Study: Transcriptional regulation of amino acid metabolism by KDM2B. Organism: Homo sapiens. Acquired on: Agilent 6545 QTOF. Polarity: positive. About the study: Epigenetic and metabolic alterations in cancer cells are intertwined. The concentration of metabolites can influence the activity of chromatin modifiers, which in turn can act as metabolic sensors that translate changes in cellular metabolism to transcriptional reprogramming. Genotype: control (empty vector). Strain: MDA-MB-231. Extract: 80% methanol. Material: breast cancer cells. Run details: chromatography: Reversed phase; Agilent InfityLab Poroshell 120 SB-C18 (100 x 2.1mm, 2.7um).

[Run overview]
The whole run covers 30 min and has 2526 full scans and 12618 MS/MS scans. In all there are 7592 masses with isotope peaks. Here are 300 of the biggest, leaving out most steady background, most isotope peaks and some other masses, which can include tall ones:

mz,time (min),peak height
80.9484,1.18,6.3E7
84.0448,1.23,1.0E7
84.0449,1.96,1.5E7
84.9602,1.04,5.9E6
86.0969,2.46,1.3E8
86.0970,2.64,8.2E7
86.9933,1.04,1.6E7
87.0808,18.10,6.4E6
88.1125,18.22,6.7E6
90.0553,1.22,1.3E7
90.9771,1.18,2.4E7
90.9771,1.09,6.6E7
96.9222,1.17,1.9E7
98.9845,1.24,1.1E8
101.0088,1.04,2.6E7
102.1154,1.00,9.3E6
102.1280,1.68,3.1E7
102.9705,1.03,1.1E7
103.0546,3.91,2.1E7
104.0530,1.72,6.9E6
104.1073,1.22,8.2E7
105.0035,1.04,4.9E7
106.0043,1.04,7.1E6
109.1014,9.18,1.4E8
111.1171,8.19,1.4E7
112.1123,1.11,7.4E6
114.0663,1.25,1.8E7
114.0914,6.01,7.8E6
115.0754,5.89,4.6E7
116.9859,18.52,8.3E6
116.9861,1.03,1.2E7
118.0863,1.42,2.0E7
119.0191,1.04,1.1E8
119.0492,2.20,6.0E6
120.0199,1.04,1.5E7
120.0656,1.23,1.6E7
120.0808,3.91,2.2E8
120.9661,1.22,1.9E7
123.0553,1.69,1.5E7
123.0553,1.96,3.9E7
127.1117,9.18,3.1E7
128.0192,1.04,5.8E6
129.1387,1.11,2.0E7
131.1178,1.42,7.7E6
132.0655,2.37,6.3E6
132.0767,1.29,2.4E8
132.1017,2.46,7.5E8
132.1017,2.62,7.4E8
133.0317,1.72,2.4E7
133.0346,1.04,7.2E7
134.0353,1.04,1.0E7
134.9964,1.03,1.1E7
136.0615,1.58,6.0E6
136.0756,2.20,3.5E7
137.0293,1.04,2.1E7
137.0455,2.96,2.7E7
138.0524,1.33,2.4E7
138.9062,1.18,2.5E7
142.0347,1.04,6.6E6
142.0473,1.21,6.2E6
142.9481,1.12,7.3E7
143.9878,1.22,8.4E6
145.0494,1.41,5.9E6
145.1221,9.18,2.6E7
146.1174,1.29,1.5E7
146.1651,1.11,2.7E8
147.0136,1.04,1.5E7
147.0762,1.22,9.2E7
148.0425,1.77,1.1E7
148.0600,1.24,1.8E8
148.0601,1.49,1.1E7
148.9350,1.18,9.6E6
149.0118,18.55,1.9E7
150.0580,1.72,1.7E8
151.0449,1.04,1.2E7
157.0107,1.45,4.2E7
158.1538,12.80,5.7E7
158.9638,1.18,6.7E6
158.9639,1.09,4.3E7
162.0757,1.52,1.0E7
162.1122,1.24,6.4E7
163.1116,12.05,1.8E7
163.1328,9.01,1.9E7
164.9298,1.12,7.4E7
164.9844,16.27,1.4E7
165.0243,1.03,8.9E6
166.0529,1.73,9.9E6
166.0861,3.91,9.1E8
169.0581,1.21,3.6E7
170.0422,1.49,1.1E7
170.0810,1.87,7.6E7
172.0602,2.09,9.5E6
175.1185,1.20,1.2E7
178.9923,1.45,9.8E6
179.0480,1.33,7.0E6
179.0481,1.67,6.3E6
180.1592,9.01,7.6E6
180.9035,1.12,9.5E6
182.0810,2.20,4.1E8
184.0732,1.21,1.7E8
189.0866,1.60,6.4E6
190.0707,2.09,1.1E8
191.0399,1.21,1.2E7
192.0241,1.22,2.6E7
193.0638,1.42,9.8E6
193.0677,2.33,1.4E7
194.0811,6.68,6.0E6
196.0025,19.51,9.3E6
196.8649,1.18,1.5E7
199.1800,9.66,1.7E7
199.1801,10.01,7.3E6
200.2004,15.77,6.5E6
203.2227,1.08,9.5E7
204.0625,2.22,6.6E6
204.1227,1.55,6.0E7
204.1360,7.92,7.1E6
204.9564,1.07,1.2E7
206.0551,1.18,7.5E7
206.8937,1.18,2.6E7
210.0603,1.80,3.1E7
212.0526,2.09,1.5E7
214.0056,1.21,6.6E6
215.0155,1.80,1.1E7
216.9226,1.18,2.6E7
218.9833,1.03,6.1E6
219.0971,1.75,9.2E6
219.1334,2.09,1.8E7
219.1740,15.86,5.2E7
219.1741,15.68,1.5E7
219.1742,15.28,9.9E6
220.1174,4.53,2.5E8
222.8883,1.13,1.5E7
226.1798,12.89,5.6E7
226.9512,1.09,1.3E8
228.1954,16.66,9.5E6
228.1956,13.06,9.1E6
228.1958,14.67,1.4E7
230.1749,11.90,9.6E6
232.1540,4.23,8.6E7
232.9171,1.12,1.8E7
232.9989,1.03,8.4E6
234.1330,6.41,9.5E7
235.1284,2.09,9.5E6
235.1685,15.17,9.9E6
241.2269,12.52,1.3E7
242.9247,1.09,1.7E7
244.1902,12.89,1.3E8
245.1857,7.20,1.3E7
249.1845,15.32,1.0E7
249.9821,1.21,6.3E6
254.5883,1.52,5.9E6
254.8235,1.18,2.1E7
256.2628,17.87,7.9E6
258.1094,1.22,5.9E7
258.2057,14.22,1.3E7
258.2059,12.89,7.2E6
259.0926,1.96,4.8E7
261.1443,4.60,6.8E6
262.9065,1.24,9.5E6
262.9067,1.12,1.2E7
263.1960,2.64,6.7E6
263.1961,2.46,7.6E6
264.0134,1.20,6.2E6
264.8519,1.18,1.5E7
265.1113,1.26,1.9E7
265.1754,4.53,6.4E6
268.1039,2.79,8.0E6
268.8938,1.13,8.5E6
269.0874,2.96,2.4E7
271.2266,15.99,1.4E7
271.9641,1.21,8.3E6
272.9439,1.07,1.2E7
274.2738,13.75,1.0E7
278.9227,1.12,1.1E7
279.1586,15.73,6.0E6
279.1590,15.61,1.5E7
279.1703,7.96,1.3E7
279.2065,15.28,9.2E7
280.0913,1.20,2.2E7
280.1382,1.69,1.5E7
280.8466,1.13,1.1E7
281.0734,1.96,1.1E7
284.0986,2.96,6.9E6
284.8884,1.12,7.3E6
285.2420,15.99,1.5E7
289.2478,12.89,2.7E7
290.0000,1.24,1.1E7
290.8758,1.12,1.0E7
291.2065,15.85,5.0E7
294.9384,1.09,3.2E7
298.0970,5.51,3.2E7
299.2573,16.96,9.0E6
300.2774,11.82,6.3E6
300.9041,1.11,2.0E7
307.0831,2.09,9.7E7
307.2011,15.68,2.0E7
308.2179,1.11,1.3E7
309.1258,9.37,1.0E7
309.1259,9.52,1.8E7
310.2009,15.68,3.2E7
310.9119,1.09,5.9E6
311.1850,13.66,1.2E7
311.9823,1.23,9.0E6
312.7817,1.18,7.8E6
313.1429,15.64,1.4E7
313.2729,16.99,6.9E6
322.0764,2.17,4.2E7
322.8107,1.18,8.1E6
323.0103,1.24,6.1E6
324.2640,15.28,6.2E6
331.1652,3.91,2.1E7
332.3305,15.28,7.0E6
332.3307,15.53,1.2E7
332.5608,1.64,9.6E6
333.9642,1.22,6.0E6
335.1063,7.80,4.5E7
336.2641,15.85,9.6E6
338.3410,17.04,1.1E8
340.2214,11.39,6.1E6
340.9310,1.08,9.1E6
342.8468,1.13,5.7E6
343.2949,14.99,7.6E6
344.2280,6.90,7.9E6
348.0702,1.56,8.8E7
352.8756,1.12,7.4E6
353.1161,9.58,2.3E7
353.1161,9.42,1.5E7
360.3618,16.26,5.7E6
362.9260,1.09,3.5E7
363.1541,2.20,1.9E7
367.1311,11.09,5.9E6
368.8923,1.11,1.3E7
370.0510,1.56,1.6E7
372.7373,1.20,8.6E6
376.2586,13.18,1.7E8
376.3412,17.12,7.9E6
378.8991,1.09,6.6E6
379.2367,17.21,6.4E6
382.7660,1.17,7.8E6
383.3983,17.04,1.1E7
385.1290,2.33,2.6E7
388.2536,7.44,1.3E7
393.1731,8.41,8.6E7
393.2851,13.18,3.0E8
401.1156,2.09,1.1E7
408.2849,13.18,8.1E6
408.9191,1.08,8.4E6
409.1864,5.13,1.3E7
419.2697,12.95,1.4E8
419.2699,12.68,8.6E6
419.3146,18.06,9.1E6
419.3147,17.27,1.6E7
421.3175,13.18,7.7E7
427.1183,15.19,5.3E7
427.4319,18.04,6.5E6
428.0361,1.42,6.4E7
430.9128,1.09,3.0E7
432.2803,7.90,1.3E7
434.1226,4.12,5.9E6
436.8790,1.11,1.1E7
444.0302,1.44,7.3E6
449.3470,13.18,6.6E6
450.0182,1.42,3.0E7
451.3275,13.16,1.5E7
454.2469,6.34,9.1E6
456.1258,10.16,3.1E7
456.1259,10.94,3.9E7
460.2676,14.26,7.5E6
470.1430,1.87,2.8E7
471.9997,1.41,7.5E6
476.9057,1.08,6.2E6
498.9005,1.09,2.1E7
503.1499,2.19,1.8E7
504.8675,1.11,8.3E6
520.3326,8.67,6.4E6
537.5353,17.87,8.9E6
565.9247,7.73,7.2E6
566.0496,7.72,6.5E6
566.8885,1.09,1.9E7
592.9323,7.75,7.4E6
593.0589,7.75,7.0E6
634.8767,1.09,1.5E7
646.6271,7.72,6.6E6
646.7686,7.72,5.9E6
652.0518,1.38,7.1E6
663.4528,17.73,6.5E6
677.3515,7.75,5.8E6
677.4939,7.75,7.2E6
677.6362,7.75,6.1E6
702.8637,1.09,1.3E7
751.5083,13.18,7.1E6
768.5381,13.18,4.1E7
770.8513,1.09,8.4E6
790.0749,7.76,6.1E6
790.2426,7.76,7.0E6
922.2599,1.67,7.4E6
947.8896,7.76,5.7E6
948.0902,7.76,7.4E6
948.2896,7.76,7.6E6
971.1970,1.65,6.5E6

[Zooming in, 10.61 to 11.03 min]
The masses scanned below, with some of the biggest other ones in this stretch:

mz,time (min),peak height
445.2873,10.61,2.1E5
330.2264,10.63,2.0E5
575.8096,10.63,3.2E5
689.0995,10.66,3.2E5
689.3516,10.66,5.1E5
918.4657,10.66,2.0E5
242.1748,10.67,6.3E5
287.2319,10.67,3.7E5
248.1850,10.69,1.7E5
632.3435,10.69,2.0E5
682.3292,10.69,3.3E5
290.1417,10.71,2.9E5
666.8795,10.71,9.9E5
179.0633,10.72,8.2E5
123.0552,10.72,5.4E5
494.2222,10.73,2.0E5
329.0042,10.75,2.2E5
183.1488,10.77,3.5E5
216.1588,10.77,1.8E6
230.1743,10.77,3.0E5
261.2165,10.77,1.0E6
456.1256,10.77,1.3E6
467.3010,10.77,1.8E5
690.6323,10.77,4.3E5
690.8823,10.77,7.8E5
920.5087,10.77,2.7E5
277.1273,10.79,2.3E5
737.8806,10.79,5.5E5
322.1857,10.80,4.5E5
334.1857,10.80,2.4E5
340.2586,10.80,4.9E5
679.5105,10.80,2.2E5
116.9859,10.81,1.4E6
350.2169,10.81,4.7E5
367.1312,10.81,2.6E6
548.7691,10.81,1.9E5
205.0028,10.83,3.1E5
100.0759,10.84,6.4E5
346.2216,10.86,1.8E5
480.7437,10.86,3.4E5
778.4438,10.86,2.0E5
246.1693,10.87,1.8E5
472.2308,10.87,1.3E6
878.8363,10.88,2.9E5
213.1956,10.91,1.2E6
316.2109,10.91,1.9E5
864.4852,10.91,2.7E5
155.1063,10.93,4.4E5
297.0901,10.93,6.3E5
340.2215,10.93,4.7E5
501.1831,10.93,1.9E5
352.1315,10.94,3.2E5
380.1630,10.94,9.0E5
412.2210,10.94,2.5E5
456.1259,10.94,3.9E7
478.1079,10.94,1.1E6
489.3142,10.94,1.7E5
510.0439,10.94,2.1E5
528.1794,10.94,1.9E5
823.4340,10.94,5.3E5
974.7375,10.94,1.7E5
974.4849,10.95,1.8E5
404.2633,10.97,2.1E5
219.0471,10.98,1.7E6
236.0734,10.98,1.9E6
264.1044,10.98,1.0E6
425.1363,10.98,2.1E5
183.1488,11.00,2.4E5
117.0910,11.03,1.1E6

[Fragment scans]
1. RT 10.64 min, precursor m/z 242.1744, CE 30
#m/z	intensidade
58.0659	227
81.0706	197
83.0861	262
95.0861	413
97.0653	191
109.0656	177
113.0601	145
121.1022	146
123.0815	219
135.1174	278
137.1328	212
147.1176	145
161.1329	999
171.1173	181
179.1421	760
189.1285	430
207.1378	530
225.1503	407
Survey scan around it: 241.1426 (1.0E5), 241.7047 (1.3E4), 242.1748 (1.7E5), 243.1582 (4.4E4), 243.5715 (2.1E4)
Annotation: Composition C13H24NO3+; not identified further. Confidence 0.99.
Annotated peaks: 58.0659 = C3H8N+; 81.0706 = C6H9+; 83.0861 = C6H11+; 95.0861 = C7H11+; 97.0653 = C6H9O+; 109.0656 = C7H9O+; 113.0601 = C6H9O2+; 121.1022 = C9H13+; 123.0815 = C8H11O+; 135.1174 = C10H15+; 137.1328 = C10H17+; 147.1176 = C11H15+; 161.1329 = C12H17+; 171.1173 = C13H15+; 189.1285 = C13H17O+; 207.1378 = C13H19O2+

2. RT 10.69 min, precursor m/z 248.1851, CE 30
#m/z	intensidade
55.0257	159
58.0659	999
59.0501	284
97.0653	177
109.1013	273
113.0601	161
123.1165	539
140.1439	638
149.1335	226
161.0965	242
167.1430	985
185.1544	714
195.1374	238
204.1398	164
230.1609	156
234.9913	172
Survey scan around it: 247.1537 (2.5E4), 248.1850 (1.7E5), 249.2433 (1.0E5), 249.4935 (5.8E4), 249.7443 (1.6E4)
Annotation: Best ion formula, uncertain: C12H26NO4+. Confidence 0.88.
Annotated peaks: 58.0659 = C3H8N+; 59.0501 = C3H7O+; 97.0653 = C6H9O+; 109.1013 = C8H13+; 113.0601 = C6H9O2+; 123.1165 = C9H15+; 140.1439 = C9H18N+; 149.1335 = C11H17+; 167.1430 = C11H19O+; 185.1544 = C11H21O2+

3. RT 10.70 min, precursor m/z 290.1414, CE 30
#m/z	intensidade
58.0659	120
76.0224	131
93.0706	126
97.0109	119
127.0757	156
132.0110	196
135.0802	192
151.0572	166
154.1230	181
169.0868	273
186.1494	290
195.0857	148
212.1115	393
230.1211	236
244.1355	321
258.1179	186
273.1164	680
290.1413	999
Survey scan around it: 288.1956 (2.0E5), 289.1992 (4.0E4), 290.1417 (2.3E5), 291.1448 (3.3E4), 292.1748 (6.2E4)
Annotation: C13H24NO4S+; most likely C13H23NO4S as [M+H]+. No structure assigned. Confidence 0.85.
Annotated peaks: 58.0659 = C3H8N+; 76.0224 = C2H6NS+; 93.0706 = C7H9+; 97.0109 = C5H5S+; 127.0757 = C7H11O2+; 132.0110 = C4H6NO2S+; 135.0802 = C9H11O+; 151.0572 = C9H11S+; 154.1230 = C9H16NO+; 169.0868 = C9H13O3+; 186.1494 = C10H20NO2+; 212.1115 = C11H18NOS+; 230.1211 = C11H20NO2S+; 273.1164 = C13H21O4S+; 290.1413 = C13H24NO4S+ precursor

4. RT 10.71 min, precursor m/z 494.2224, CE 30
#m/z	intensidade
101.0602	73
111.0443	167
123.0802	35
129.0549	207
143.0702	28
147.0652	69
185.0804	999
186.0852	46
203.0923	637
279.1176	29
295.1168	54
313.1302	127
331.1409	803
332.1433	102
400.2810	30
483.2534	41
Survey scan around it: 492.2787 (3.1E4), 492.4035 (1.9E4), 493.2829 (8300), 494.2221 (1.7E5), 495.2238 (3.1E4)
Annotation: Composition C21H36NO12+; not identified further. Confidence 0.99.
Annotated peaks: 101.0602 = C5H9O2+; 111.0443 = C6H7O2+; 129.0549 = C6H9O3+; 147.0652 = C6H11O4+; 203.0923 = C9H15O5+; 313.1302 = C15H21O7+; 331.1409 = C15H23O8+

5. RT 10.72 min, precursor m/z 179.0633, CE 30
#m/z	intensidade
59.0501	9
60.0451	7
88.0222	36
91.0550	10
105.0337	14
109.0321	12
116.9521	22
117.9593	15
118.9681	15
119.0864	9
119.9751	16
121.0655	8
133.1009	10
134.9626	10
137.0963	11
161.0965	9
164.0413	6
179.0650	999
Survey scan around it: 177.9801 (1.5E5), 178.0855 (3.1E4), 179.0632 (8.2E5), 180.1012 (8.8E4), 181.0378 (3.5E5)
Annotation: Small ions: 119.0864 C9H11+, 91.0550 C7H7+. Possible markers: 91.0550 (benzyl or tropylium). No formula scored well. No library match.

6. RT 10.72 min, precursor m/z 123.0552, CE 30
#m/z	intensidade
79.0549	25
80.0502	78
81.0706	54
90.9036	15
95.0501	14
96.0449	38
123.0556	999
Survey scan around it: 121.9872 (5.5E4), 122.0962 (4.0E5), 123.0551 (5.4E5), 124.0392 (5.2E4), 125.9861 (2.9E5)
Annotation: Likely Nicotinamide, NC(=O)c1cccnc1 or a close isomer (C6H6N2O, [M+H]+). Confidence 0.73. Class: Pyridines and derivatives.
Possible structures for C6H6N2O [M+H]+ (probability): 0.44 Nicotinamide, NC(=O)c1cccnc1; 0.05 Isonicotinamide, NC(=O)c1ccncc1; 0.51 something else
Annotated peaks: 80.0502 = C5H6N+; 96.0449 = C5H6NO+; 123.0556 = C6H7N2O+ precursor

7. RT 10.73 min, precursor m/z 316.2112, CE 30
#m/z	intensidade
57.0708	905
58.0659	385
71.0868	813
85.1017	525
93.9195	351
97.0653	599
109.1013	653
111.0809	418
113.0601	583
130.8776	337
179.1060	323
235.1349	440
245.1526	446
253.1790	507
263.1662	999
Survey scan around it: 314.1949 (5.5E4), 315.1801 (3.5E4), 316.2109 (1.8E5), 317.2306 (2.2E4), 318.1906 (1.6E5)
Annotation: Best ion formula, uncertain: C16H30NO5+. Confidence 0.87.
Annotated peaks: 57.0708 = C4H9+; 71.0868 = C5H11+; 85.1017 = C6H13+; 97.0653 = C6H9O+; 109.1013 = C8H13+; 111.0809 = C7H11O+; 113.0601 = C6H9O2+

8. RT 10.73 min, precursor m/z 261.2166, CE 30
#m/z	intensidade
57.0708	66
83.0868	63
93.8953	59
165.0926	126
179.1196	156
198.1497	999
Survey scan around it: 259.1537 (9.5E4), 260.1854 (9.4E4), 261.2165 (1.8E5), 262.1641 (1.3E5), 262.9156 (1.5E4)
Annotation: Best ion formula, uncertain: C13H29N2O3+. Confidence 0.67.
Annotated peaks: 57.0708 = C4H9+; 83.0868 = C6H11+; 198.1497 = C11H20NO2+

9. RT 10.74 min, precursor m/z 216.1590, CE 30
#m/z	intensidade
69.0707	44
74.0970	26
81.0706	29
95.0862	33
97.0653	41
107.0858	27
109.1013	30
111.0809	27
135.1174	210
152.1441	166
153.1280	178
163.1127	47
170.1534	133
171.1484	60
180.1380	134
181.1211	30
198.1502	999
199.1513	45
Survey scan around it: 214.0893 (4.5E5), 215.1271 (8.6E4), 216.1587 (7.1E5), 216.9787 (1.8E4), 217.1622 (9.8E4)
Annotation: C11H22NO3+; most likely C11H21NO3 as [M+H]+. No structure assigned. Confidence 0.98.
Possible structures for C11H21NO3 [M+H]+ (probability): 0.19 11-amino-11-oxoundecanoic acid, NC(=O)CCCCCCCCCC(=O)O (in silico); 0.03 11-amino-2-oxoundecanoic acid, NCCCCCCCCCC(=O)C(=O)O; 0.78 something else
Annotated peaks: 69.0707 = C5H9+; 97.0653 = C6H9O+; 135.1174 = C10H15+; 152.1441 = C10H18N+; 153.1280 = C10H17O+; 163.1127 = C11H15O+; 180.1380 = C11H18NO+; 198.1502 = C11H20NO2+

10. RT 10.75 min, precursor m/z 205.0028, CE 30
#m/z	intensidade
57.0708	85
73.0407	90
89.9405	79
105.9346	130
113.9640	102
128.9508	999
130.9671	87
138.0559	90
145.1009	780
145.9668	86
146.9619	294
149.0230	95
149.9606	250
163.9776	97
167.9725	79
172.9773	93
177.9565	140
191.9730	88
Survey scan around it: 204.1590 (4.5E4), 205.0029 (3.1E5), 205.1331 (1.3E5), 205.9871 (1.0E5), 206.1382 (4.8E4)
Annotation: Likely inorganic or metal-containing ion. Confidence 0.80.

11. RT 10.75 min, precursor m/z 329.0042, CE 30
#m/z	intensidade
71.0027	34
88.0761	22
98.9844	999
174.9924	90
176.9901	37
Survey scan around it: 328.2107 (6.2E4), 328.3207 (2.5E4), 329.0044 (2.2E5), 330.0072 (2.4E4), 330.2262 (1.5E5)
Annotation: Formula candidates: C6H11N4O8P2+, score 0.20. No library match.

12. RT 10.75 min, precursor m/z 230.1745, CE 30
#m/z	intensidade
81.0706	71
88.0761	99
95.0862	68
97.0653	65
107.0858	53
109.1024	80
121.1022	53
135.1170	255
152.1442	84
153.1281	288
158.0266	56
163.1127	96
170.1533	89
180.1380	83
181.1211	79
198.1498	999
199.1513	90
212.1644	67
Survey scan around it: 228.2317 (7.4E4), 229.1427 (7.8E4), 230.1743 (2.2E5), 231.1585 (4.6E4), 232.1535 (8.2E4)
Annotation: C12H24NO3+; most likely C12H23NO3 as [M+H]+. No structure assigned. Confidence 0.96. Class: Fatty Acyls.
Annotated peaks: 81.0706 = C6H9+; 88.0761 = C4H10NO+; 95.0862 = C7H11+; 97.0653 = C6H9O+; 107.0858 = C8H11+; 109.1024 = C8H13+; 121.1022 = C9H13+; 135.1170 = C10H15+; 152.1442 = C10H18N+; 153.1281 = C10H17O+; 163.1127 = C11H15O+; 180.1380 = C11H18NO+; 198.1498 = C11H20NO2+; 212.1644 = C12H22NO2+

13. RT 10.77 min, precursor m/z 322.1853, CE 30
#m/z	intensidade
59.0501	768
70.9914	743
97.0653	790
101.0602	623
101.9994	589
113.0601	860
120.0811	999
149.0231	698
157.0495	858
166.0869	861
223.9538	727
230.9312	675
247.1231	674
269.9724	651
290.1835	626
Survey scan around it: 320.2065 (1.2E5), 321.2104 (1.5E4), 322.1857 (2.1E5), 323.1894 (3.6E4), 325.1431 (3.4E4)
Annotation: Best ion formula, uncertain: C14H28NO7+. A better scan would help confirm this. Confidence 0.72.
Annotated peaks: 59.0501 = C3H7O+; 97.0653 = C6H9O+; 101.0602 = C5H9O2+; 113.0601 = C6H9O2+; 120.0811 = C8H10N+; 149.0231 = C8H5O3+; 157.0495 = C7H9O4+; 166.0869 = C9H12NO2+

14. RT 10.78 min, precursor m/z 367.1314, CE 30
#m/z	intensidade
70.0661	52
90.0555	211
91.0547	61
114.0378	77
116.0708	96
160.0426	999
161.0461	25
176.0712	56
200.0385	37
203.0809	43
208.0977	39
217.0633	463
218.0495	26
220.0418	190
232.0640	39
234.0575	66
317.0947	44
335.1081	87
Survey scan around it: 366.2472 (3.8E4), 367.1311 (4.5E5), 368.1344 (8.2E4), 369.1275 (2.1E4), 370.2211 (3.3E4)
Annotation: Likely COC(=O)C(NC(=O)Cc1ccccc1)C1NC(C(=O)O)C(C)(C)S1 (C17H22N2O5S, [M+H]+). Confidence 0.72. Class: Carboxylic acids and derivatives.
Possible structures for C17H22N2O5S [M+H]+ (probability): 0.72 COC(=O)C(NC(=O)Cc1ccccc1)C1NC(C(=O)O)C(C)(C)S1; 0.28 something else
Annotated peaks: 70.0661 = C4H8N+; 90.0555 = C3H8NO2+; 91.0547 = C7H7+ benzyl/tropylium; 114.0378 = C5H8NS+; 116.0708 = C5H10NO2+; 160.0426 = C6H10NO2S+ (piece *C1NC(C(=O)O)C(C)(C)S1); 176.0712 = C10H10NO2+; 335.1081 = C16H19N2O4S+

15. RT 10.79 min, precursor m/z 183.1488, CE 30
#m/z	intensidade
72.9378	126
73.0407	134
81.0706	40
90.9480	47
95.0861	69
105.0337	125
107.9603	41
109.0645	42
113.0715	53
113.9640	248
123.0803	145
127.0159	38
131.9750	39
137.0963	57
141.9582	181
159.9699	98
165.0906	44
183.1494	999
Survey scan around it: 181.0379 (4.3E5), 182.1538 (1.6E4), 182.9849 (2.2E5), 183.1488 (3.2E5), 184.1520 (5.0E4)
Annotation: Best ion formula, uncertain: C10H19N2O+.

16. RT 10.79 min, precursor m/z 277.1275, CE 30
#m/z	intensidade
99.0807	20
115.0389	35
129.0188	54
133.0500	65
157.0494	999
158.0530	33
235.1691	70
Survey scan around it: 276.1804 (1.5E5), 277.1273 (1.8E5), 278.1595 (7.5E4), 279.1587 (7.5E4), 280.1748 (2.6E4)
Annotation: Triethyl citrate, CCOC(=O)CC(O)(CC(=O)OCC)C(=O)OCC; C12H20O7, [M+H]+. No standard was run. Confidence 0.92. Class: Carboxylic acids and derivatives.
Possible structures for C12H20O7 [M+H]+ (probability): 0.92 Triethyl citrate, CCOC(=O)CC(O)(CC(=O)OCC)C(=O)OCC; 0.08 something else
Annotated peaks: 129.0188 = C5H5O4+; 133.0500 = C5H9O4+; 157.0494 = C7H9O4+

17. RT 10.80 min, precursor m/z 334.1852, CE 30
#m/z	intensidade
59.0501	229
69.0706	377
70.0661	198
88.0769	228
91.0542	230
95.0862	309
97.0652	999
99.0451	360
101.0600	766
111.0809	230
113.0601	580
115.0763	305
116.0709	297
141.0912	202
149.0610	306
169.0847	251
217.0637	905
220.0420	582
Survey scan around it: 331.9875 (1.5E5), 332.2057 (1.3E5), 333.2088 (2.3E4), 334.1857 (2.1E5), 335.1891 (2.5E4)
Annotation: Best ion formula, uncertain: C15H28NO7+. The call may need more than this one scan. Confidence 0.82.
Annotated peaks: 59.0501 = C3H7O+; 69.0706 = C5H9+; 91.0542 = C7H7+; 95.0862 = C7H11+; 97.0652 = C6H9O+; 99.0451 = C5H7O2+; 101.0600 = C5H9O2+; 111.0809 = C7H11O+; 113.0601 = C6H9O2+; 115.0763 = C6H11O2+; 141.0912 = C8H13O2+; 149.0610 = C9H9O2+

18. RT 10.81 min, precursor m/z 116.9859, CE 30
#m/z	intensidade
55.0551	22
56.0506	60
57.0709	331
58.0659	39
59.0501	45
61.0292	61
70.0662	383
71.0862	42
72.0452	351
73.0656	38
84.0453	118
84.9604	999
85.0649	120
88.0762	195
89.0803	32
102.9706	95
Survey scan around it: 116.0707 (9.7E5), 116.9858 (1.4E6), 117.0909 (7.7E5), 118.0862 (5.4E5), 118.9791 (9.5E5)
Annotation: Neutral losses: CH4O to 84.9604. No formula scored well. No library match.

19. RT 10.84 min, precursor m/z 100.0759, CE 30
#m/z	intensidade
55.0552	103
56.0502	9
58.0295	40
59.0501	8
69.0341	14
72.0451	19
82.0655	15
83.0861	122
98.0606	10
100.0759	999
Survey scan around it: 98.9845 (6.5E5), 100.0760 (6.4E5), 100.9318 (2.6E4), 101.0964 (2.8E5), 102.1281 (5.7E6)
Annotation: Best ion formula, uncertain: C5H10NO+. Confidence 0.85.
Annotated peaks: 55.0552 = C4H7+; 56.0502 = C3H6N+; 58.0295 = C2H4NO+; 59.0501 = C3H7O+; 69.0341 = C4H5O+; 72.0451 = C3H6NO+; 82.0655 = C5H8N+; 100.0759 = C5H10NO+ precursor

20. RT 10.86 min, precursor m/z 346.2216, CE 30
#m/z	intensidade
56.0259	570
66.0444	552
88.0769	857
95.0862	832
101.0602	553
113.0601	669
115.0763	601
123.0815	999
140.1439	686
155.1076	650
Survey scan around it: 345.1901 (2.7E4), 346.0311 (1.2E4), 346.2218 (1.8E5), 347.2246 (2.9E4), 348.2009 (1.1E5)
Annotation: Best ion formula, uncertain: C17H32NO6+. Confidence 0.51.
Annotated peaks: 88.0769 = C4H10NO+; 95.0862 = C7H11+; 101.0602 = C5H9O2+; 113.0601 = C6H9O2+; 115.0763 = C6H11O2+; 123.0815 = C8H11O+; 140.1439 = C9H18N+; 155.1076 = C9H15O2+

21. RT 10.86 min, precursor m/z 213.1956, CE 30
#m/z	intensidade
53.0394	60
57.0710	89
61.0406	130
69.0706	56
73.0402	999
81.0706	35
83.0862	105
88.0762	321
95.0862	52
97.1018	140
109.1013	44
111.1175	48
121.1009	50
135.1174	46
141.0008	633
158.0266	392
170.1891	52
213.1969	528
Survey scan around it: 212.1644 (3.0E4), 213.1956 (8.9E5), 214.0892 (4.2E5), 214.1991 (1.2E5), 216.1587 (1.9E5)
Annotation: C12H25N2O+; most likely C12H24N2O as [M+H]+. No structure assigned. Confidence 0.80.
Possible structures for C12H24N2O [M+H]+ (probability): 0.11 CCCCCCCCC=CCNC(N)=O (in silico); 0.03 5-nonyl-4,5-dihydro-1,3-oxazol-2-amine, CCCCCCCCCC1CN=C(N)O1; 0.86 something else
Annotated peaks: 53.0394 = C4H5+; 57.0710 = C4H9+; 69.0706 = C5H9+; 73.0402 = C2H5N2O+; 83.0862 = C6H11+; 88.0762 = C4H10NO+; 95.0862 = C7H11+; 97.1018 = C7H13+; 109.1013 = C8H13+; 111.1175 = C8H15+; 121.1009 = C9H13+; 135.1174 = C10H15+; 213.1969 = C12H25N2O+ precursor

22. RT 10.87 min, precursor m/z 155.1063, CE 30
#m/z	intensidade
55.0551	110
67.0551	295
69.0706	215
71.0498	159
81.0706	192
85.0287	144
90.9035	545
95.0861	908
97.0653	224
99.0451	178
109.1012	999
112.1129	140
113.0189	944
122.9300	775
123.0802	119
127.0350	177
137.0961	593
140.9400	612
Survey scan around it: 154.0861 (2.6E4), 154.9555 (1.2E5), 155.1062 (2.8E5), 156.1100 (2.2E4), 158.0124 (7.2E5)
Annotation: C9H15O2+; most likely C9H14O2 as [M+H]+. No structure assigned. Confidence 0.88.
Annotated peaks: 55.0551 = C4H7+; 67.0551 = C5H7+; 69.0706 = C5H9+; 71.0498 = C4H7O+; 81.0706 = C6H9+; 85.0287 = C4H5O2+; 95.0861 = C7H11+; 97.0653 = C6H9O+; 99.0451 = C5H7O2+; 109.1012 = C8H13+; 123.0802 = C8H11O+; 137.0961 = C9H13O+

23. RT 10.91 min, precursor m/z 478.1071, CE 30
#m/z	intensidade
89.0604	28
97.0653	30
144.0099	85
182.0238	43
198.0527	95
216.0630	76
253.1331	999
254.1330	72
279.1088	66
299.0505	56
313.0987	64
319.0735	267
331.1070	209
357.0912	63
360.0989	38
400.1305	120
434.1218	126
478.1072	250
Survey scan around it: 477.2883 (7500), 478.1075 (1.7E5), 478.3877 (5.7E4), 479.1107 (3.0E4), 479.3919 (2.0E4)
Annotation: Composition C19H25N3NaO6S2+; not identified further.

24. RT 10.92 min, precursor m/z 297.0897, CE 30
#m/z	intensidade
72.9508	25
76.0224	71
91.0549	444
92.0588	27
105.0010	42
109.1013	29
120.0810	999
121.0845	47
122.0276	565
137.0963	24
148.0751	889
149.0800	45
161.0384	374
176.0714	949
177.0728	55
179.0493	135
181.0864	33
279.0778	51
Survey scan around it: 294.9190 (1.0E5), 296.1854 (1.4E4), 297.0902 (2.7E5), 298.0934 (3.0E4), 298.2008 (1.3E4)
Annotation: C13H17N2O4S+; most likely C13H16N2O4S as [M+H]+. No structure assigned. Confidence 1.00. Class: Carboxylic acids and derivatives.
Possible structures for C13H16N2O4S [M+H]+ (probability): 0.22 O=C(Cc1ccccc1)NCC(=O)NC(CS)C(=O)O (in silico); 0.78 something else
Annotated peaks: 76.0224 = C2H6NS+; 91.0549 = C7H7+; 105.0010 = C3H5O2S+; 120.0810 = C8H10N+; 122.0276 = C3H8NO2S+; 176.0714 = C10H10NO2+; 179.0493 = C5H11N2O3S+

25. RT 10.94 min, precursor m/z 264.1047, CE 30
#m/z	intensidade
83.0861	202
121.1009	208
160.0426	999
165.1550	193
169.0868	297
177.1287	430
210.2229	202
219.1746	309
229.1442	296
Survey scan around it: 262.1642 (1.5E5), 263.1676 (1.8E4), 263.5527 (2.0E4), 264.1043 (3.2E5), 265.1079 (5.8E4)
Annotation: Small ions: 83.0861 C6H11+. No formula scored well. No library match.

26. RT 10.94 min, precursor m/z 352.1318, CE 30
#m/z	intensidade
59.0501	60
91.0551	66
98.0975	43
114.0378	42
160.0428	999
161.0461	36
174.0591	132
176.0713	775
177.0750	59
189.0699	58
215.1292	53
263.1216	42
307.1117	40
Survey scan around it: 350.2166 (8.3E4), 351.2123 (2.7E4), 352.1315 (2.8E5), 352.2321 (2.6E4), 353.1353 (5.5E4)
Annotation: Likely Penicillin G, CC1(C)SC2C(NC(=O)Cc3ccccc3)C(=O)N2C1C(=O)O or a close isomer (C16H18N2O4S, [M+NH4]+). Confidence 0.84. Class: Peptidomimetics.
Annotated peaks: 59.0501 = C3H7O+; 91.0551 = C7H7+; 98.0975 = C6H12N+; 114.0378 = C5H8NS+; 160.0428 = C6H10NO2S+; 174.0591 = C7H12NO2S+; 176.0713 = C10H10NO2+; 215.1292 = C11H19O4+; 263.1216 = C14H19N2OS+

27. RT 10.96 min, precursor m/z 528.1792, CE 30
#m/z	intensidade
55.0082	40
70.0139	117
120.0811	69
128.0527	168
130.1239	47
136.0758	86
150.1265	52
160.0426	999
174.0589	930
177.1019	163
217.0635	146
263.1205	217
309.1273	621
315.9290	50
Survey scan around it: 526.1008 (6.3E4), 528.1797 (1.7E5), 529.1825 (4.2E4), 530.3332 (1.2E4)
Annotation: C26H30N3O7S+; most likely C26H29N3O7S as [M+H]+. No structure assigned. Confidence 0.74.
Possible structures for C26H29N3O7S [M+H]+ (probability): 0.42 CC1(C)SC(C(NC(=O)Cc2ccccc2)C(=O)O)N(C(=O)CNC(=O)Cc2ccccc2)C1C(=O)O; 0.58 something else
Annotated peaks: 120.0811 = C8H10N+; 128.0527 = C6H10NS+; 130.1239 = C7H16NO+; 136.0758 = C8H10NO+; 160.0426 = C6H10NO2S+; 174.0589 = C7H12NO2S+; 177.1019 = C10H13N2O+; 309.1273 = C15H21N2O3S+

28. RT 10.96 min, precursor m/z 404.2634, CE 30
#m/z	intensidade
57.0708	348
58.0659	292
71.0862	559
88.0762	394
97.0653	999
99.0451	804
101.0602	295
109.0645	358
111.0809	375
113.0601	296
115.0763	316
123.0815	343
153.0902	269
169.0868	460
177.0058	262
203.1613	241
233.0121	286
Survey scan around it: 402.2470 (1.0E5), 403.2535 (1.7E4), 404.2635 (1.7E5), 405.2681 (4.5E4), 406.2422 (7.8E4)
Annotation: Best ion formula, uncertain: C20H38NO7+. Confidence 0.62.
Annotated peaks: 57.0708 = C4H9+; 71.0862 = C5H11+; 97.0653 = C6H9O+; 99.0451 = C5H7O2+; 101.0602 = C5H9O2+; 109.0645 = C7H9O+; 111.0809 = C7H11O+; 113.0601 = C6H9O2+; 115.0763 = C6H11O2+; 123.0815 = C8H11O+; 169.0868 = C9H13O3+

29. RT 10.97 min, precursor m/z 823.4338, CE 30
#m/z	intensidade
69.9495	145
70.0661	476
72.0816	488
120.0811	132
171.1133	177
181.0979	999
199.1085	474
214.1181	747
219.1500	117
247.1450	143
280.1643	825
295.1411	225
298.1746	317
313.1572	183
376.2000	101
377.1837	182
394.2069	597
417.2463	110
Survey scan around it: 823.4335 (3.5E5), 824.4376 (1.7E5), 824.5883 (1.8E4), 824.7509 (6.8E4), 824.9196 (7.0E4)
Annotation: Small ions: 171.1133 C8H15N2O2+, 120.0811 C8H10N+. No formula scored well. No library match.

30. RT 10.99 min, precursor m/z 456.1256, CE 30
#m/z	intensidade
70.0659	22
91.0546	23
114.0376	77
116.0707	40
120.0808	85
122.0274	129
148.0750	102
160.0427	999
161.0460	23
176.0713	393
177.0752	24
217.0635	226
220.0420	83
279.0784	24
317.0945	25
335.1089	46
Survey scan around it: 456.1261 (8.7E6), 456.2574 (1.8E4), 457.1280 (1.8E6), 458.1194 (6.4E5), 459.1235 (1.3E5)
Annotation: Tentatively benzylpenicilloyl-cysteine, CC1(C)SC(C(NC(=O)Cc2ccccc2)C(=O)NC(CS)C(=O)O)NC1C(=O)O or a related isomer (C19H25N3O6S2, [M+H]+). Confidence 0.61. Class: Carboxylic acids and derivatives.
Annotated peaks: 114.0376 = C5H8NS+; 116.0707 = C5H10NO2+; 120.0808 = C8H10N+; 122.0274 = C3H8NO2S+; 160.0427 = C6H10NO2S+; 176.0713 = C10H10NO2+

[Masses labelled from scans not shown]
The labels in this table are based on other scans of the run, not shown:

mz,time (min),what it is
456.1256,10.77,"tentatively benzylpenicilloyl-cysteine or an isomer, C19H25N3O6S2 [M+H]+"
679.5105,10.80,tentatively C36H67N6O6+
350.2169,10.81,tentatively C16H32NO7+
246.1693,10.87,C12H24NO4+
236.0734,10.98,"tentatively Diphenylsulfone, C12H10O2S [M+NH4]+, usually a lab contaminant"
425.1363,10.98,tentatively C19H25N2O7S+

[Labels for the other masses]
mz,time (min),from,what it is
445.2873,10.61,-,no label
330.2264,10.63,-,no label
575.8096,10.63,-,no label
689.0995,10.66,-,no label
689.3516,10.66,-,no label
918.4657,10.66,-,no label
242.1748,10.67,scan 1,C13H24NO3+
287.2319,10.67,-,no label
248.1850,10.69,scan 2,tentatively C12H26NO4+
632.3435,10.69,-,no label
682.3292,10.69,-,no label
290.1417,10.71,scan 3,probably C13H23NO4S [M+H]+
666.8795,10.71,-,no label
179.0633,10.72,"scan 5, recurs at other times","no label (perhaps background, or a peak's tail)"
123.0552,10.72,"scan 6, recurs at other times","likely Nicotinamide or an isomer, C6H6N2O [M+H]+ (perhaps background, or a peak's tail)"
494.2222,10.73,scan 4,C21H36NO12+
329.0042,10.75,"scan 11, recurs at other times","no label (perhaps background, or a peak's tail)"
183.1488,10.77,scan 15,tentatively C10H19N2O+
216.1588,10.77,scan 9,probably C11H21NO3 [M+H]+
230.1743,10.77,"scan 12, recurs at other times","probably C12H23NO3 [M+H]+ (perhaps background, or a peak's tail)"
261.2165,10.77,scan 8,tentatively C13H29N2O3+
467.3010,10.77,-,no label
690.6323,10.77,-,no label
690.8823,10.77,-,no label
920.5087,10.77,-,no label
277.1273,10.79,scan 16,"Triethyl citrate, C12H20O7 [M+H]+, usually a lab contaminant"
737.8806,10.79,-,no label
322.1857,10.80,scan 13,tentatively C14H28NO7+
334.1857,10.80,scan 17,tentatively C15H28NO7+
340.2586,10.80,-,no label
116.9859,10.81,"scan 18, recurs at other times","no label (perhaps background, or a peak's tail)"
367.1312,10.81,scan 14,"likely COC(=O)C(NC(=O)Cc1ccccc1)C1NC(C(=O)O)C(C)(C)S1, C17H22N2O5S [M+H]+"
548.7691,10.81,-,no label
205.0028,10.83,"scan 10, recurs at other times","probably an inorganic or metal-containing ion (perhaps background, or a peak's tail)"
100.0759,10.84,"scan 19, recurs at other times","tentatively C5H10NO+ (perhaps background, or a peak's tail)"
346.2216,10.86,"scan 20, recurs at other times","tentatively C17H32NO6+ (perhaps background, or a peak's tail)"
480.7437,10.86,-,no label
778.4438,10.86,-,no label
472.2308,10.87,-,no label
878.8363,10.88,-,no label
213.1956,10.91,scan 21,probably C12H24N2O [M+H]+
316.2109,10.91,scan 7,tentatively C16H30NO5+
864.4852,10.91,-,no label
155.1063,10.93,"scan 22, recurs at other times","probably C9H14O2 [M+H]+ (perhaps background, or a peak's tail)"
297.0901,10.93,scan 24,probably C13H16N2O4S [M+H]+
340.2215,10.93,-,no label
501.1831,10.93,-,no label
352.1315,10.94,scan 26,"likely Penicillin G or an isomer, C16H18N2O4S [M+NH4]+"
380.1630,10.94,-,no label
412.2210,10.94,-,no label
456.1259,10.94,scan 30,"tentatively benzylpenicilloyl-cysteine or an isomer, C19H25N3O6S2 [M+H]+"
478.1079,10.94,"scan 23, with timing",probably [M+Na]+ of the molecule that gives 456.1259 (tentatively benzylpenicilloyl-cysteine or an isomer)
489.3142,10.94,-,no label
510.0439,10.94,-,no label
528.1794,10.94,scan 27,probably C26H29N3O7S [M+H]+
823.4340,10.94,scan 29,no label
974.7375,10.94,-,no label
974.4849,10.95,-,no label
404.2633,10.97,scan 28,tentatively C20H38NO7+
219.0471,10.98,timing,"probably [M+H]+ of the molecule that gives 236.0734 (tentatively Diphenylsulfone), usually a lab contaminant"
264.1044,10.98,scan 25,no label
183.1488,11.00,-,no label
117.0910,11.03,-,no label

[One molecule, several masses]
- At 10.94 min, 2 masses probably come from one molecule, tentatively benzylpenicilloyl-cysteine or an isomer (C19H25N3O6S2): 456.1259 [M+H]+ and 478.1079 [M+Na]+.
- At 10.98 min, 2 masses probably come from one molecule, tentatively Diphenylsulfone (C12H10O2S), usually a lab contaminant: 236.0734 [M+NH4]+ and 219.0471 [M+H]+.